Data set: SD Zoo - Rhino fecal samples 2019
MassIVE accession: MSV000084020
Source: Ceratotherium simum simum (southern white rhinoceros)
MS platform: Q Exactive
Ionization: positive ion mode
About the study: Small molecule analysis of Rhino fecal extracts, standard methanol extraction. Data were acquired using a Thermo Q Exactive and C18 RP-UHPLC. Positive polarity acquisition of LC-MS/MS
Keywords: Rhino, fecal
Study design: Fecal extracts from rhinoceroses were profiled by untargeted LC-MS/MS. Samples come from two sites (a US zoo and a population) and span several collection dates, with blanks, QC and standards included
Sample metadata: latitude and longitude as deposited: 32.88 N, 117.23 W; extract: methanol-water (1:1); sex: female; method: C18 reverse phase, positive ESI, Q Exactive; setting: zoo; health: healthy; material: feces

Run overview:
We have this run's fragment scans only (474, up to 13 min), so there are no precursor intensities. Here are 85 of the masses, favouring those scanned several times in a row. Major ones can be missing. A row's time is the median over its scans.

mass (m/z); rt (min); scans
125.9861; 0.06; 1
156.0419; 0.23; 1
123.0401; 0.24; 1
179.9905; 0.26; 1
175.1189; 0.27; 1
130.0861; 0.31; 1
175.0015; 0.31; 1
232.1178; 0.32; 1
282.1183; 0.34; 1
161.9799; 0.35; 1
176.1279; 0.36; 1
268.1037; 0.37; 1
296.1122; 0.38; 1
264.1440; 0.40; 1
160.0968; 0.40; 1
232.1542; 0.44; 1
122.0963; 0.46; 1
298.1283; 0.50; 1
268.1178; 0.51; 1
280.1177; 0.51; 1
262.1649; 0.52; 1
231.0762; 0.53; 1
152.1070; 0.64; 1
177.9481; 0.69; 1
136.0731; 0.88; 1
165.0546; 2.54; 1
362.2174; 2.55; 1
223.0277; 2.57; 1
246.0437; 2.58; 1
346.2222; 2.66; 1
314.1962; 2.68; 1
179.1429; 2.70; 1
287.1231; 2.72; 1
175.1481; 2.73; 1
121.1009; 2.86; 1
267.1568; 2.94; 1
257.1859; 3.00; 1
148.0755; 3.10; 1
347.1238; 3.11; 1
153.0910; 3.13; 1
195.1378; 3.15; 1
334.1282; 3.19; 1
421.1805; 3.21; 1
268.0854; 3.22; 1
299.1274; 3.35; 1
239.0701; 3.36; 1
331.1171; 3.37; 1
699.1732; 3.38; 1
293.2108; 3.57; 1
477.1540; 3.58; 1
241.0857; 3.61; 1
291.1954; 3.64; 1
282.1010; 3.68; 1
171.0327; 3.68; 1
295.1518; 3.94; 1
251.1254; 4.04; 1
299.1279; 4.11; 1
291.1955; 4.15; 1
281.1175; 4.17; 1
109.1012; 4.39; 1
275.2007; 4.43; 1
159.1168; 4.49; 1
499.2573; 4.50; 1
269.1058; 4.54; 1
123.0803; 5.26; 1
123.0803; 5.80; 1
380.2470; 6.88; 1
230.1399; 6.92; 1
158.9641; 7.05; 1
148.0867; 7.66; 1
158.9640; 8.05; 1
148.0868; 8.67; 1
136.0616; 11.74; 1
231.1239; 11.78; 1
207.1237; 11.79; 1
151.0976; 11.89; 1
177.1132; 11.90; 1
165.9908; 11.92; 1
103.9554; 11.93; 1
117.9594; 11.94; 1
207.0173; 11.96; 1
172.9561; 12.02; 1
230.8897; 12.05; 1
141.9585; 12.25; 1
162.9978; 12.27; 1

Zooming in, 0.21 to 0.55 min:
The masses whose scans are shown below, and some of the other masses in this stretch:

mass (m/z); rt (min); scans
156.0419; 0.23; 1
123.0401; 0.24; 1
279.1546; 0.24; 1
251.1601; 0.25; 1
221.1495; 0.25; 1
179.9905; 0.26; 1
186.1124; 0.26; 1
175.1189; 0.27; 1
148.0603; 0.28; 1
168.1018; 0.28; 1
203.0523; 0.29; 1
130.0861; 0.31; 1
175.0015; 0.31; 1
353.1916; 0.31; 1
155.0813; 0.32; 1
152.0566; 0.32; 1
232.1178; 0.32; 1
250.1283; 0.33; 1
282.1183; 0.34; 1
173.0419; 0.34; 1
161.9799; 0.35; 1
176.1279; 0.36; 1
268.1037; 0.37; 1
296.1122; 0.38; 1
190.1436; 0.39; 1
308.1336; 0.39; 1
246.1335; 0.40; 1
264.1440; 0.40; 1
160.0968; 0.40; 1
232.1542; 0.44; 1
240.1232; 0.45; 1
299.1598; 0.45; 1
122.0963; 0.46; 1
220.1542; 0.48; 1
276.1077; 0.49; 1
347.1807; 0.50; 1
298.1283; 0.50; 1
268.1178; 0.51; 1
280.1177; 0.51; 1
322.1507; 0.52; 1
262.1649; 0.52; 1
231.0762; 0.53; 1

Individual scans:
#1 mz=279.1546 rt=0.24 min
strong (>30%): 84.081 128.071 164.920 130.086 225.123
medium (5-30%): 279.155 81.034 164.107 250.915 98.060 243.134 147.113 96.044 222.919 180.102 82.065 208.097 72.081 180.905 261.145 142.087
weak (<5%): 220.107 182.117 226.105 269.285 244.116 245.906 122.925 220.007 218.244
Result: Likely formula C11H22N2O6 ([M+H]+, ion C11H23N2O6+). Likely class: Carboxylic acids and derivatives.
Candidates for C11H22N2O6 [M+H]+, with the chance of each:
NC(CCCCNCC(=O)C(O)C(O)CO)C(=O)O: 0.40
NC(CCCCNCC1(O)OCC(O)C1O)C(=O)O: 0.23
none of these: 0.37
Peaks:
m/z 72.081 C4H10N+
m/z 81.034 C5H5O+
m/z 82.065 C5H8N+
m/z 84.081 C5H10N+
m/z 96.044 C5H6NO+
m/z 98.060 C5H8NO+
m/z 128.071 C6H10NO2+
m/z 130.086 C6H12NO2+
m/z 142.087 C7H12NO2+
m/z 147.113 C6H15N2O2+
m/z 164.107 C10H14NO+
m/z 180.102 C10H14NO2+
m/z 182.117 C10H16NO2+
m/z 208.097 C11H14NO3+
m/z 225.123 C11H17N2O3+ (3 H2O lost)
m/z 243.134 C11H19N2O4+ (2 H2O lost)
m/z 261.145 C11H21N2O5+ (H2O lost)
m/z 279.155 C11H23N2O6+ precursor

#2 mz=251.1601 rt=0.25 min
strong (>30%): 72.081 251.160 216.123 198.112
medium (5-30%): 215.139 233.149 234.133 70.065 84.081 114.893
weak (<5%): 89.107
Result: Likely formula C10H22N2O5 ([M+H]+, ion C10H23N2O5+). Likely class: Organooxygen compounds.
Candidates for C10H22N2O5 [M+H]+, with the chance of each:
NCCCCNCC(=O)C(O)C(O)C(O)CO (in silico): 0.05
NCCCCNC1C(O)OC(CO)C(O)C1O (in silico): 0.04
NCCCCNCC1(O)OC(CO)C(O)C1O (in silico): 0.04
NCCCCNC(C=O)C(O)C(O)C(O)CO (in silico): 0.03
none of these: 0.84
Peaks:
m/z 70.065 C4H8N+
m/z 72.081 C4H10N+
m/z 84.081 C5H10N+
m/z 89.107 C4H13N2+
m/z 198.112 C10H16NO3+ (2 H2O + NH3 lost)
m/z 215.139 C10H19N2O3+ (2 H2O lost)
m/z 216.123 C10H18NO4+ (H2O + NH3 lost)
m/z 233.149 C10H21N2O4+ (H2O lost)
m/z 234.133 C10H20NO5+ (NH3 lost)
m/z 251.160 C10H23N2O5+ precursor

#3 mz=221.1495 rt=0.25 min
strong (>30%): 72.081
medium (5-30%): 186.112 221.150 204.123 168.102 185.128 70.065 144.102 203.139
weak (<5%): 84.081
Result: Likely formula C9H20N2O4 ([M+H]+, ion C9H21N2O4+). Likely class: Organooxygen compounds.
Candidates for C9H20N2O4 [M+H]+, with the chance of each:
NCCCCNCC(=O)C(O)C(O)CO (in silico): 0.18
2-(4-aminobutylamino)oxane-3,4,5-triol, NCCCCNC1OCC(O)C(O)C1O: 0.07
none of these: 0.75
Peaks:
m/z 70.065 C4H8N+
m/z 72.081 C4H10N+
m/z 144.102 C7H14NO2+ (C2H7NO2 lost)
m/z 168.102 C9H14NO2+ (2 H2O + NH3 lost)
m/z 185.128 C9H17N2O2+ (2 H2O lost)
m/z 186.112 C9H16NO3+ (H2O + NH3 lost)
m/z 203.139 C9H19N2O3+ (H2O lost)
m/z 204.123 C9H18NO4+ (NH3 lost)
m/z 221.150 C9H21N2O4+ precursor

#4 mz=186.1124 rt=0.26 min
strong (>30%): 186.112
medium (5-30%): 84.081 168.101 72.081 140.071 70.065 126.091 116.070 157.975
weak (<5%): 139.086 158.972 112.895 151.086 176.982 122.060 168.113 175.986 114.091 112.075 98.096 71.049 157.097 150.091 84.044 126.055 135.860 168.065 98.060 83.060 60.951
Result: The ion is C9H16NO3+. Possibly formed in the source.
Peaks:
m/z 70.065 C4H8N+
m/z 71.049 C4H7O+
m/z 72.081 C4H10N+
m/z 84.044 C4H6NO+
m/z 84.081 C5H10N+
m/z 98.060 C5H8NO+ (C4H8O2 lost)
m/z 98.096 C6H12N+ (C3H4O3 lost)
m/z 112.075 C6H10NO+ (C3H6O2 lost)
m/z 114.091 C6H12NO+ (C3H4O2 lost)
m/z 116.070 C5H10NO2+ (C4H6O lost)
m/z 122.060 C7H8NO+
m/z 126.055 C6H8NO2+ (C3H8O lost)
m/z 126.091 C7H12NO+ (C2H4O2 lost)
m/z 140.071 C7H10NO2+ (C2H6O lost)
m/z 150.091 C9H12NO+ (2 H2O lost)
m/z 168.101 C9H14NO2+ (H2O lost)
m/z 186.112 C9H16NO3+ precursor

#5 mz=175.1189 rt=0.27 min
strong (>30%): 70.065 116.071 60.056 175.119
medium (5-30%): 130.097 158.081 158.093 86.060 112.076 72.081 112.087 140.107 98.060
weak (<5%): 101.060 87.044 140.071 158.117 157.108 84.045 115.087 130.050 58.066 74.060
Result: C6H14N4O2, [M+H]+: Arginine or an isomer (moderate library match). N=C(N)NCCCC(N)C(=O)O. Compound class: Organic acids and derivatives > Carboxylic acids and derivatives.
Peaks:
m/z 70.065 C4H8N+
m/z 72.081 C4H10N+
m/z 98.060 C5H8NO+ (CH7N3O lost)
m/z 112.087 C5H10N3+ (CH5NO2 lost)
m/z 115.087 C5H11N2O+ (CH4N2O lost)
m/z 116.071 C5H10NO2+ (CH5N3 lost)
m/z 130.097 C5H12N3O+ (CH3NO lost)
m/z 157.108 C6H13N4O+ (H2O lost)
m/z 158.093 C6H12N3O2+ (NH3 lost)
m/z 175.119 C6H15N4O2+ precursor

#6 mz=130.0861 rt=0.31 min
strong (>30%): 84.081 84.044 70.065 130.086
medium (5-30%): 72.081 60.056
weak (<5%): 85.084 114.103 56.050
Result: The ion is C6H12NO2+. Likely class: Carboxylic acids and derivatives.
Peaks:
m/z 70.065 C4H8N+ (C2H4O2 lost)
m/z 72.081 C4H10N+ (C2H2O2 lost)
m/z 84.044 C4H6NO+ (C2H6O lost)
m/z 84.081 C5H10N+ (CH2O2 lost)
m/z 130.086 C6H12NO2+ precursor

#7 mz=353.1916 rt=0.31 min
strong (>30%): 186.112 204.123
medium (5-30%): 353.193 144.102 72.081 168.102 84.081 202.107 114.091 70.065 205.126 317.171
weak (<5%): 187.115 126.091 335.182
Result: Likely formula C14H28N2O8 ([M+H]+, ion C14H29N2O8+).
Peaks:
m/z 70.065 C4H8N+
m/z 72.081 C4H10N+
m/z 84.081 C5H10N+
m/z 114.091 C6H12NO+
m/z 126.091 C7H12NO+
m/z 144.102 C7H14NO2+
m/z 168.102 C9H14NO2+
m/z 186.112 C9H16NO3+
m/z 202.107 C9H16NO4+
m/z 204.123 C9H18NO4+
m/z 317.171 C14H25N2O6+ (2 H2O lost)
m/z 353.193 C14H29N2O8+ precursor

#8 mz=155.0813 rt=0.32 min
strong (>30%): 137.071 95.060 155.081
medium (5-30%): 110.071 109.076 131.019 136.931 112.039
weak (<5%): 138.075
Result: Likely formula C7H10N2O2 ([M+H]+, ion C7H11N2O2+).
Candidates for C7H10N2O2 [M+H]+, with the chance of each:
3-(1-methylimidazol-4-yl)propanoic acid, Cn1cnc(CCC(=O)O)c1: 0.10
none of these: 0.90
Peaks:
m/z 95.060 C5H7N2+ (C2H4O2 lost)
m/z 109.076 C6H9N2+ (CH2O2 lost)
m/z 112.039 C5H6NO2+ (C2H5N lost)
m/z 137.071 C7H9N2O+ (H2O lost)
m/z 155.081 C7H11N2O2+ precursor

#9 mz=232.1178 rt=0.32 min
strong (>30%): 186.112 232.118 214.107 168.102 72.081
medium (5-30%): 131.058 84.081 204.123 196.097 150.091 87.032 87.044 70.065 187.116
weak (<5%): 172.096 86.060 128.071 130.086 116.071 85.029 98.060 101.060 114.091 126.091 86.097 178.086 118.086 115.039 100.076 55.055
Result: The ion is C10H18NO5+. Likely class: Carboxylic acids and derivatives.
Peaks:
m/z 70.065 C4H8N+
m/z 72.081 C4H10N+
m/z 84.081 C5H10N+
m/z 86.060 C4H8NO+
m/z 87.044 C4H7O2+
m/z 128.071 C6H10NO2+
m/z 130.086 C6H12NO2+
m/z 150.091 C9H12NO+
m/z 168.102 C9H14NO2+ (CH2O2 + H2O lost)
m/z 172.096 C8H14NO3+ (C2H4O2 lost)
m/z 186.112 C9H16NO3+ (CH2O2 lost)
m/z 196.097 C10H14NO3+ (2 H2O lost)
m/z 204.123 C9H18NO4+ (CO lost)
m/z 214.107 C10H16NO4+ (H2O lost)
m/z 232.118 C10H18NO5+ precursor

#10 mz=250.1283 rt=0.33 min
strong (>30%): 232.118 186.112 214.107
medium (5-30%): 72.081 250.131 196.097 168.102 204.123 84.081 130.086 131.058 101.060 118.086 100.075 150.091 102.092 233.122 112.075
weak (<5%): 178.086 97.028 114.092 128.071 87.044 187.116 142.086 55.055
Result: Likely formula C10H19NO6 ([M+H]+, ion C10H20NO6+).
Candidates for C10H19NO6 [M+H]+, with the chance of each:
CC(C)C(NCC1(O)OCC(O)C1O)C(=O)O (in silico): 0.12
CC(C)C(NCC(=O)C(O)C(O)CO)C(=O)O: 0.08
none of these: 0.80
Peaks:
m/z 72.081 C4H10N+
m/z 84.081 C5H10N+
m/z 100.075 C5H10NO+
m/z 101.060 C5H9O2+
m/z 102.092 C5H12NO+
m/z 112.075 C6H10NO+
m/z 118.086 C5H12NO2+
m/z 130.086 C6H12NO2+
m/z 150.091 C9H12NO+
m/z 168.102 C9H14NO2+
m/z 178.086 C10H12NO2+
m/z 186.112 C9H16NO3+ (CH2O2 + H2O lost)
m/z 196.097 C10H14NO3+ (3 H2O lost)
m/z 204.123 C9H18NO4+ (CH2O2 lost)
m/z 214.107 C10H16NO4+ (2 H2O lost)
m/z 232.118 C10H18NO5+ (H2O lost)
m/z 250.131 C10H20NO6+ precursor

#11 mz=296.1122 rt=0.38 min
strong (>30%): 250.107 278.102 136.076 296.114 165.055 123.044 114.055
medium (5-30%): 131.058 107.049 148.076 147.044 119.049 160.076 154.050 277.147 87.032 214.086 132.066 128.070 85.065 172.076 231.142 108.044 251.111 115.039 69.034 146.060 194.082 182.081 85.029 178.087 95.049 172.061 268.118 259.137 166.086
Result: The ion is C14H18NO6+. Likely class: Carboxylic acids and derivatives.
Peaks:
m/z 69.034 C4H5O+
m/z 85.029 C4H5O2+
m/z 85.065 C5H9O+
m/z 95.049 C6H7O+
m/z 107.049 C7H7O+
m/z 108.044 C6H6NO+
m/z 114.055 C5H8NO2+
m/z 115.039 C5H7O3+
m/z 119.049 C8H7O+
m/z 123.044 C7H7O2+
m/z 128.070 C6H10NO2+
m/z 132.066 C5H10NO3+
m/z 136.076 C8H10NO+
m/z 146.060 C9H8NO+
m/z 147.044 C9H7O2+
m/z 148.076 C9H10NO+
m/z 154.050 C7H8NO3+
m/z 160.076 C10H10NO+
m/z 165.055 C9H9O3+
m/z 166.086 C9H12NO2+
m/z 172.061 C7H10NO4+
m/z 172.076 C11H10NO+
m/z 178.087 C10H12NO2+
m/z 182.081 C9H12NO3+
m/z 194.082 C10H12NO3+
m/z 214.086 C13H12NO2+
m/z 250.107 C13H16NO4+ (CH2O2 lost)
m/z 268.118 C13H18NO5+ (CO lost)
m/z 278.102 C14H16NO5+ (H2O lost)
m/z 296.114 C14H18NO6+ precursor

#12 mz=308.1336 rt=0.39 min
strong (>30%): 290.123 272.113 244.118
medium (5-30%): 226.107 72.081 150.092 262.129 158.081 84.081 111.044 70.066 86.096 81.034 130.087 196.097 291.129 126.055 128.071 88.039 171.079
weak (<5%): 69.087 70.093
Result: Likely formula C12H21NO8 ([M+H]+, ion C12H22NO8+). Likely class: Carboxylic acids and derivatives.
Peaks:
m/z 70.066 C4H8N+
m/z 72.081 C4H10N+
m/z 81.034 C5H5O+
m/z 84.081 C5H10N+
m/z 86.096 C5H12N+
m/z 88.039 C3H6NO2+
m/z 111.044 C6H7O2+
m/z 126.055 C6H8NO2+
m/z 128.071 C6H10NO2+
m/z 130.087 C6H12NO2+
m/z 150.092 C9H12NO+
m/z 158.081 C7H12NO3+
m/z 196.097 C10H14NO3+
m/z 226.107 C11H16NO4+
m/z 244.118 C11H18NO5+ (CH2O2 + H2O lost)
m/z 262.129 C11H20NO6+ (CH2O2 lost)
m/z 272.113 C12H18NO6+ (2 H2O lost)
m/z 290.123 C12H20NO7+ (H2O lost)

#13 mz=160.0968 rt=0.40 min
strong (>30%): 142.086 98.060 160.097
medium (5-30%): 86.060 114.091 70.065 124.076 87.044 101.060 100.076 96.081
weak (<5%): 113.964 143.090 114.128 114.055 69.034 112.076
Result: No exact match. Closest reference: N-methyldeoxynojirimycin, CN1CC(O)C(O)C(O)C1CO ([M+H]+ 178.1074), shifted by -18.0106 (-H2O). That gives C7H14NO3+. The link is tentative.
Peaks:
m/z 69.034 C4H5O+ (C3H9NO2 lost)
m/z 70.065 C4H8N+ (C3H6O3 lost)
m/z 86.060 C4H8NO+ (C3H6O2 lost)
m/z 96.081 C6H10N+ (CH2O2 + H2O lost)
m/z 98.060 C5H8NO+ (C2H6O2 lost)
m/z 100.076 C5H10NO+ (C2H4O2 lost)
m/z 112.076 C6H10NO+ (CH4O2 lost)
m/z 114.091 C6H12NO+ (CH2O2 lost)
m/z 124.076 C7H10NO+ (2 H2O lost)
m/z 142.086 C7H12NO2+ (H2O lost)
m/z 160.097 C7H14NO3+ precursor

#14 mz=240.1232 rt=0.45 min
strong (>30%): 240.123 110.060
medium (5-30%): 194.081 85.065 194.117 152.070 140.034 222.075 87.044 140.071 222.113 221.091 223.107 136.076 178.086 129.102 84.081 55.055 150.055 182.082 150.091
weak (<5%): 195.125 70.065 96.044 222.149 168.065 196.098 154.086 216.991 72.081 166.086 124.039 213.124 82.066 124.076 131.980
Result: The ion is C12H18NO4+.
Peaks:
m/z 55.055 C4H7+
m/z 70.065 C4H8N+
m/z 72.081 C4H10N+
m/z 82.066 C5H8N+
m/z 84.081 C5H10N+
m/z 85.065 C5H9O+
m/z 87.044 C4H7O2+
m/z 96.044 C5H6NO+
m/z 110.060 C6H8NO+
m/z 124.039 C6H6NO2+
m/z 124.076 C7H10NO+
m/z 136.076 C8H10NO+
m/z 140.034 C6H6NO3+
m/z 140.071 C7H10NO2+
m/z 150.055 C8H8NO2+ (C4H10O2 lost)
m/z 150.091 C9H12NO+ (C3H6O3 lost)
m/z 152.070 C8H10NO2+ (C4H8O2 lost)
m/z 154.086 C8H12NO2+ (C4H6O2 lost)
m/z 166.086 C9H12NO2+ (C3H6O2 lost)
m/z 168.065 C8H10NO3+ (C4H8O lost)
m/z 178.086 C10H12NO2+ (C2H6O2 lost)
m/z 182.082 C9H12NO3+ (C3H6O lost)
m/z 194.081 C10H12NO3+ (C2H6O lost)
m/z 194.117 C11H16NO2+ (CH2O2 lost)
m/z 195.125 C11H17NO2+•
m/z 222.113 C12H16NO3+ (H2O lost)
m/z 240.123 C12H18NO4+ precursor

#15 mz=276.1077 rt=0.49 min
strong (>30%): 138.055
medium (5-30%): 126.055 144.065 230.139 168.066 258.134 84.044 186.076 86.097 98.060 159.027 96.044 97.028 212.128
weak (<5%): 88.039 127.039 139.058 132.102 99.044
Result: The ion is C11H18NO7+.
Candidates, with the chance of each:
CC(O)=NC1C2OCC(O2)C(O)C1OC(C)C(=O)O as [M+H]+: 0.18
N-Acetylmuramic Acid, CC(=O)NC1C(O)OC(CO)C(O)C1OC(C)C(=O)O as [M+H-H2O]+: 0.16
none of these: 0.66
Peaks:
m/z 84.044 C4H6NO+
m/z 86.097 C5H12N+
m/z 88.039 C3H6NO2+
m/z 96.044 C5H6NO+
m/z 97.028 C5H5O2+
m/z 98.060 C5H8NO+
m/z 126.055 C6H8NO2+
m/z 127.039 C6H7O3+
m/z 138.055 C7H8NO2+
m/z 144.065 C6H10NO3+
m/z 168.066 C8H10NO3+
m/z 186.076 C8H12NO4+ (C3H6O3 lost)

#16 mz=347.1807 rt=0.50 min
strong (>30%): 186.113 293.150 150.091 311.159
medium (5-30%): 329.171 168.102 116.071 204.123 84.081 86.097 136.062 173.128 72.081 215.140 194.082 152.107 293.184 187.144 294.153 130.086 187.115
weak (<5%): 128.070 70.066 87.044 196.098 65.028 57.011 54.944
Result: Likely formula C15H26N2O7 ([M+H]+, ion C15H27N2O7+). Likely class: Carboxylic acids and derivatives.
Peaks:
m/z 70.066 C4H8N+
m/z 72.081 C4H10N+
m/z 84.081 C5H10N+
m/z 86.097 C5H12N+
m/z 87.044 C4H7O2+
m/z 116.071 C5H10NO2+
m/z 128.070 C6H10NO2+
m/z 130.086 C6H12NO2+
m/z 150.091 C9H12NO+
m/z 152.107 C9H14NO+
m/z 168.102 C9H14NO2+
m/z 173.128 C8H17N2O2+
m/z 186.113 C9H16NO3+
m/z 187.144 C9H19N2O2+
m/z 204.123 C9H18NO4+
m/z 215.140 C10H19N2O3+
m/z 293.150 C15H21N2O4+ (3 H2O lost)
m/z 311.159 C15H23N2O5+ (2 H2O lost)
m/z 329.171 C15H25N2O6+ (H2O lost)

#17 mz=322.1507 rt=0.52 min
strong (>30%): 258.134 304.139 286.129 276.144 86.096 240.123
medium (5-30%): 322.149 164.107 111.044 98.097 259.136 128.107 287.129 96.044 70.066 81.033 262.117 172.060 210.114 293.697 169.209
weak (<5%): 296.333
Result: Likely formula C13H23NO8 ([M+H]+, ion C13H24NO8+). Likely class: Carboxylic acids and derivatives.
Peaks:
m/z 70.066 C4H8N+
m/z 81.033 C5H5O+
m/z 86.096 C5H12N+
m/z 96.044 C5H6NO+
m/z 98.097 C6H12N+
m/z 111.044 C6H7O2+
m/z 128.107 C7H14NO+
m/z 164.107 C10H14NO+
m/z 172.060 C7H10NO4+
m/z 240.123 C12H18NO4+
m/z 258.134 C12H20NO5+ (CH2O2 + H2O lost)
m/z 276.144 C12H22NO6+ (CH2O2 lost)
m/z 286.129 C13H20NO6+ (2 H2O lost)
m/z 304.139 C13H22NO7+ (H2O lost)
m/z 322.149 C13H24NO8+ precursor

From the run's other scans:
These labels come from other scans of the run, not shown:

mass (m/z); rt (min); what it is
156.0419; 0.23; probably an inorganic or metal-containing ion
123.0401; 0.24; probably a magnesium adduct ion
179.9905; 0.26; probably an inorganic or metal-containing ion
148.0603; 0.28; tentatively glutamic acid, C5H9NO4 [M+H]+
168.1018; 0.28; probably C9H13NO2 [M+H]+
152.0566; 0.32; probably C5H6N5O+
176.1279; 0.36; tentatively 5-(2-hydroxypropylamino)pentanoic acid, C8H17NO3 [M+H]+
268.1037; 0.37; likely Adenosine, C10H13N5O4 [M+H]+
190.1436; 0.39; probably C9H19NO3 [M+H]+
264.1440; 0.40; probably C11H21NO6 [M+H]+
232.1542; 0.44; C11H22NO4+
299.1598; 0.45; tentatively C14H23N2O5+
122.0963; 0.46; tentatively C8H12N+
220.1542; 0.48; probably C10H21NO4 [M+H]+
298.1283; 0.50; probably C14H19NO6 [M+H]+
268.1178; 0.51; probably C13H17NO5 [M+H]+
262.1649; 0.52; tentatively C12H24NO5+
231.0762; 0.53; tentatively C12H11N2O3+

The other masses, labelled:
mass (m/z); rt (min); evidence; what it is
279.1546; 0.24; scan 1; probably C11H22N2O6 [M+H]+
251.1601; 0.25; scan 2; probably C10H22N2O5 [M+H]+
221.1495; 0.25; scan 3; probably C9H20N2O4 [M+H]+
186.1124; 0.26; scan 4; C9H16NO3+
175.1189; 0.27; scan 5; tentatively Arginine or an isomer, C6H14N4O2 [M+H]+
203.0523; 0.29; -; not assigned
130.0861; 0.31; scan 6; C6H12NO2+
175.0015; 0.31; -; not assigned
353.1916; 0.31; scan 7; probably C14H28N2O8 [M+H]+
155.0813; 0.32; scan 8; probably C7H10N2O2 [M+H]+
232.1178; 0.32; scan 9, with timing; probably [M+H-H2O]+ of the molecule that gives 250.1283 (C10H19NO6)
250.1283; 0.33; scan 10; probably C10H19NO6 [M+H]+
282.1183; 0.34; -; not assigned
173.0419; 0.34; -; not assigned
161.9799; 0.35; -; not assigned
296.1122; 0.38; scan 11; C14H18NO6+
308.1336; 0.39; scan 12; probably C12H21NO8 [M+H]+
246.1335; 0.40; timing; probably [M+H-H2O]+ of the molecule that gives 264.1440 (C11H21NO6)
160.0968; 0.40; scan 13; C7H14NO3+
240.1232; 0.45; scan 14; C12H18NO4+
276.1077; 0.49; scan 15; C11H18NO7+
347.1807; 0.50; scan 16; probably C15H26N2O7 [M+H]+
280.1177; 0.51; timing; probably [M+H-H2O]+ of the molecule that gives 298.1283 (C14H19NO6)
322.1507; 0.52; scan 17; probably C13H23NO8 [M+H]+

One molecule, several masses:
- At 0.33 min, 2 masses probably come from one molecule, C10H19NO6: 250.1283 [M+H]+ and 232.1178 [M+H-H2O]+.
- At 0.40 min, 2 masses probably come from one molecule, C11H21NO6: 264.1440 [M+H]+ and 246.1335 [M+H-H2O]+.
- At 0.50 min, 2 masses probably come from one molecule, C14H19NO6: 298.1283 [M+H]+ and 280.1177 [M+H-H2O]+.